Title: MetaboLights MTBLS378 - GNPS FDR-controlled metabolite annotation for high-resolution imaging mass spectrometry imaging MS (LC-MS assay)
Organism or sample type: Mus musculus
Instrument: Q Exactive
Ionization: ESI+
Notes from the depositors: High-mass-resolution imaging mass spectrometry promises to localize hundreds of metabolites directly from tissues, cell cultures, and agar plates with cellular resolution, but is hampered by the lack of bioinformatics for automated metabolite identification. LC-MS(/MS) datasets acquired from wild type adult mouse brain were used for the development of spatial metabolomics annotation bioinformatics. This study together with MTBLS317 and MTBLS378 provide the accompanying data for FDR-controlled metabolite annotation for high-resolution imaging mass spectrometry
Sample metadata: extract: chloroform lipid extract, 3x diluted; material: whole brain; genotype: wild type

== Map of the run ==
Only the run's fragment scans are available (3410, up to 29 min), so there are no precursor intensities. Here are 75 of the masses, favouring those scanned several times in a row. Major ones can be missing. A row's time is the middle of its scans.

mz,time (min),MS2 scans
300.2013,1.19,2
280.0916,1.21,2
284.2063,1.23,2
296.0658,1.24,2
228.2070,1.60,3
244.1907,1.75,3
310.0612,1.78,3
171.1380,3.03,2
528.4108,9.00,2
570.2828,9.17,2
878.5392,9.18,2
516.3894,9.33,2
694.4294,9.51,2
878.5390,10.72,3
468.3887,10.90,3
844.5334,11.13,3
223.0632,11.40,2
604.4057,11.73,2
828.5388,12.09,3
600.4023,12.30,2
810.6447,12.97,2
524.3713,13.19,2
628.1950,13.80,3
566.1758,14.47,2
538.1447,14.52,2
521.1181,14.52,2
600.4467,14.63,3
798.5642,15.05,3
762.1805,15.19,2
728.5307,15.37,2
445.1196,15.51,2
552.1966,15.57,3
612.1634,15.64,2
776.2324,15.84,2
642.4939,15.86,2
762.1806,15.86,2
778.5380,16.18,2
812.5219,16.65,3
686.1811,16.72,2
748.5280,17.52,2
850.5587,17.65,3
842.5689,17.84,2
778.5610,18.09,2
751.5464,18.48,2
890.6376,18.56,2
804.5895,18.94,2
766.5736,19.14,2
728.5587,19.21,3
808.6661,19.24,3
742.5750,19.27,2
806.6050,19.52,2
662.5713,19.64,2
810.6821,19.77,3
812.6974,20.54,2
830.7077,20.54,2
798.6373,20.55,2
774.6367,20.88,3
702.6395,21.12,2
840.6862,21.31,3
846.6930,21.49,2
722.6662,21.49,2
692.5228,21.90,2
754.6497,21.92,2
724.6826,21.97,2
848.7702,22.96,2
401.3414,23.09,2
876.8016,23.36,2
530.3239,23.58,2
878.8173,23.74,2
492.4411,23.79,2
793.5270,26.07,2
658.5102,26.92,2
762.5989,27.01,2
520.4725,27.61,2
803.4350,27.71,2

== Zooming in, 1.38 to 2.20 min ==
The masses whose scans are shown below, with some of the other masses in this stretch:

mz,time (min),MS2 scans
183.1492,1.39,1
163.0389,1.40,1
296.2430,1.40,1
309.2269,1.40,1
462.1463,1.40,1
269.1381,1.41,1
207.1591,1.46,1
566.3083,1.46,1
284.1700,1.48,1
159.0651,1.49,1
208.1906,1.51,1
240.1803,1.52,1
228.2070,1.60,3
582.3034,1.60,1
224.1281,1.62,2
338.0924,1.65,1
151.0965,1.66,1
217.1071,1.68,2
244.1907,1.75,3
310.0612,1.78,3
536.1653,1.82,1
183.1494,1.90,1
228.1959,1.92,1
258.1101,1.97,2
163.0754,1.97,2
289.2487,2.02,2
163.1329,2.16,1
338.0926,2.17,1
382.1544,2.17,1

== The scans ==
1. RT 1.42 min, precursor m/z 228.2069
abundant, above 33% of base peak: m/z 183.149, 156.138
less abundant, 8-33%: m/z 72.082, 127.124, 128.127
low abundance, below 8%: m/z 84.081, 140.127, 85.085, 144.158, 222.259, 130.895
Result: Ion formula probably C12H26N3O+. (p = 0.58).
Annotated peaks: 183.149: C10H19N2O+; 156.138: C9H18NO+; 127.124: C7H15N2+; 84.081: C5H10N+; 72.082: C4H10N+

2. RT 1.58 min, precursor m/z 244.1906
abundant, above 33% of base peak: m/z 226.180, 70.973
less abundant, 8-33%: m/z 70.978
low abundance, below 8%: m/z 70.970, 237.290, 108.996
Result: Composition C13H26NO3+; not identified further. (p = 0.92).
Annotated peaks: 226.180: C13H24NO2+

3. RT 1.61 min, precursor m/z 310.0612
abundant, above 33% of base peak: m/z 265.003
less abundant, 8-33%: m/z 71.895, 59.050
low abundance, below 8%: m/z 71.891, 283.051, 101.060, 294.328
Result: Precursor loses C2H7N to 265.003. Fragments with one fitting formula: 59.050 C3H7O+.

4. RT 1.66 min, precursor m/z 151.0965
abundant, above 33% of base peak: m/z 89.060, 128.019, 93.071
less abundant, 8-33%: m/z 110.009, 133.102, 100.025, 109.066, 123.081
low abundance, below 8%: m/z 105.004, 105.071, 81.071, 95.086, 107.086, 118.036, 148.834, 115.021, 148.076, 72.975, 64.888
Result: Tentatively Triethylene glycol, OCCOCCOCCO or a related isomer (C6H14O4, [M+H]+). Some main peaks are unassigned, so the spectrum may be mixed.

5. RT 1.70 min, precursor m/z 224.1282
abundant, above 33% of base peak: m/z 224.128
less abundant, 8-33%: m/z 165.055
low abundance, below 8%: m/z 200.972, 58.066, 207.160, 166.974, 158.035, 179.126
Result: Composition C12H18NO3+; not identified further. This scan alone may not settle the call. (p = 0.98).
Annotated peaks: 224.128: precursor; 165.055: C9H9O3+; 58.066: C3H8N+

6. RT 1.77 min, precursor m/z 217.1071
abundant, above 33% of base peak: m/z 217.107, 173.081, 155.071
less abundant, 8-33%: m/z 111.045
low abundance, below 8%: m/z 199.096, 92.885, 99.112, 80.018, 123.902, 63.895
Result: Tentatively Lactone G (AA-DEG), O=C1CCCCC(=O)OCCOCCO1 (C10H16O5, [M+H]+). This scan alone may not settle the call. (p = 0.58).
Annotated peaks: 217.107: precursor; 199.096: C10H15O4+; 173.081: C8H13O4+; 155.071: C8H11O3+; 111.045: C6H7O2+
Structure candidates for C10H16O5 [M+H]+, most likely first: Lactone G (AA-DEG), O=C1CCCCC(=O)OCCOCCO1 (0.58); none of these (0.42)

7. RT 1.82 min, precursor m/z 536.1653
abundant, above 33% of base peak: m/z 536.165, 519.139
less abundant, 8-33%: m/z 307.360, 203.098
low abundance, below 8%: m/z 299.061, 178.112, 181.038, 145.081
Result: Likely siloxane background ion. This scan alone may not settle the call. (p = 0.93)

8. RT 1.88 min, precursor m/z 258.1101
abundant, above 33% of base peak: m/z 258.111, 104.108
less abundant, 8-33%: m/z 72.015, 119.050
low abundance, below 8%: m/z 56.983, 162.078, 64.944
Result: Ion formula probably C8H21NO6P+. (p = 0.75). Likely class: Glycerophospholipids.
Annotated peaks: 258.111: precursor; 119.050: C8H7O+; 104.108: C5H14NO+

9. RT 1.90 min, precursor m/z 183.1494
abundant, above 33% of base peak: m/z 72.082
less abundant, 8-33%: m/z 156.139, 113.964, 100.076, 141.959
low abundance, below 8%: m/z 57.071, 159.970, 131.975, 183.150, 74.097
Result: Ion C10H19N2O+, likely [M+H]+ of C10H18N2O; structure open. (p = 0.96).
Annotated peaks: 183.150: precursor; 156.139: C9H18NO+; 100.076: C5H10NO+; 72.082: C4H10N+; 57.071: C4H9+

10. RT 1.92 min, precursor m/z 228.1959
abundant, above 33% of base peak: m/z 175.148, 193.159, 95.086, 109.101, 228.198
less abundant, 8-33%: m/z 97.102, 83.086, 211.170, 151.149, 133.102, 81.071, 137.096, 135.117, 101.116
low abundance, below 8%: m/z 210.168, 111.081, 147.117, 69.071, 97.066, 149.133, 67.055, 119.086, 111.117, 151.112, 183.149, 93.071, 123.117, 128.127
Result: Composition C13H26NO2+; not identified further. (p = 1.00).
Annotated peaks: 228.198: precursor; 211.170: C13H23O2+; 193.159: C13H21O+; 175.148: C13H19+; 151.149: C11H19+; 151.112: C10H15O+; 149.133: C11H17+; 147.117: C11H15+; 135.117: C10H15+; 133.102: C10H13+; 119.086: C9H11+; 111.117: C8H15+; 111.081: C7H11O+; 109.101: C8H13+; 97.102: C7H13+; 97.066: C6H9O+; 95.086: C7H11+; 93.071: C7H9+; 83.086: C6H11+; 81.071: C6H9+; 69.071: C5H9+; 67.055: C5H7+

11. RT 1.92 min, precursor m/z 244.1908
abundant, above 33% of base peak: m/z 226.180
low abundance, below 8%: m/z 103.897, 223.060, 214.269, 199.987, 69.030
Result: Composition C13H26NO3+; not identified further. (p = 0.95).
Annotated peaks: 226.180: C13H24NO2+

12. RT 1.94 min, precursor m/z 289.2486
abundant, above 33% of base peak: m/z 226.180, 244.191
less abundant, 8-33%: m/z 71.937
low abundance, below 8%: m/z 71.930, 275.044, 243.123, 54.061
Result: Ion formula probably C15H33N2O3+. This scan alone may not settle the call. (p = 0.71).
Annotated peaks: 244.191: C13H26NO3+; 226.180: C13H24NO2+

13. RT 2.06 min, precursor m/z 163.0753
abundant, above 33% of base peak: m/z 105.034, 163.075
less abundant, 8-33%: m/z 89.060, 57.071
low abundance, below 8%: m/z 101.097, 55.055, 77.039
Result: Composition C10H11O2+; not identified further. (p = 1.00).
Annotated peaks: 163.075: precursor; 105.034: C7H5O+; 55.055: C4H7+

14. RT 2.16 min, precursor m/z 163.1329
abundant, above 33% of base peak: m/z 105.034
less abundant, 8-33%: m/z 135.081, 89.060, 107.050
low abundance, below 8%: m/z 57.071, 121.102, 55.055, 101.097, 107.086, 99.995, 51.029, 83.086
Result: Ion C8H19O3+, likely [M+H]+ of C8H18O3; structure open. Some main peaks are unassigned, so the spectrum may be mixed.

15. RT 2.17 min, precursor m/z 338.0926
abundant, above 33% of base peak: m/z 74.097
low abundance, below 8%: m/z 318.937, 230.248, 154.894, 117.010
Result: Fragments with one fitting formula: 74.097 C4H12N+. Formula candidates: C21H12N3O2+, score 0.10.

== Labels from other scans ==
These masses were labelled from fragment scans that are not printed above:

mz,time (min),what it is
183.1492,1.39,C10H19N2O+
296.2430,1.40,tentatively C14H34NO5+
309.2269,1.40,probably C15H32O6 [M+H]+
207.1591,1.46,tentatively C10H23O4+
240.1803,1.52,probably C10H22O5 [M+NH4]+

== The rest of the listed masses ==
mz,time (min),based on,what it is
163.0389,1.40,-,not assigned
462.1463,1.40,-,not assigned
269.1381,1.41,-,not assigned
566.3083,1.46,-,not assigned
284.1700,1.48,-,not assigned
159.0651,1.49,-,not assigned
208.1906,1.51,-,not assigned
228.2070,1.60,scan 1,tentatively C12H26N3O+
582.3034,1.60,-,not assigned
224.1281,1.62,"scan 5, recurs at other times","probably C12H18NO3+ (perhaps background, or a peak's tail)"
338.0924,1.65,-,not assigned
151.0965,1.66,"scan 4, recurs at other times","tentatively Triethylene glycol or an isomer, C6H14O4 [M+H]+ (the spectrum may be mixed), usually a lab contaminant (perhaps background, or a peak's tail)"
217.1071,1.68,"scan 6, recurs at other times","tentatively Lactone G (AA-DEG), C10H16O5 [M+H]+, usually a lab contaminant (perhaps background, or a peak's tail)"
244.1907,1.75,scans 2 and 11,C13H26NO3+
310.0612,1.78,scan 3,not assigned
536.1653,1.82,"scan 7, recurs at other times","probably a siloxane background ion (perhaps background, or a peak's tail)"
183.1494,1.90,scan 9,probably C10H18N2O [M+H]+
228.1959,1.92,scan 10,C13H26NO2+
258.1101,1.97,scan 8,tentatively C8H21NO6P+
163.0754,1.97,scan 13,C10H11O2+
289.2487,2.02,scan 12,tentatively C15H33N2O3+
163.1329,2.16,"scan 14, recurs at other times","probably C8H18O3 [M+H]+ (the spectrum may be mixed) (perhaps background, or a peak's tail)"
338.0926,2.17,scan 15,not assigned
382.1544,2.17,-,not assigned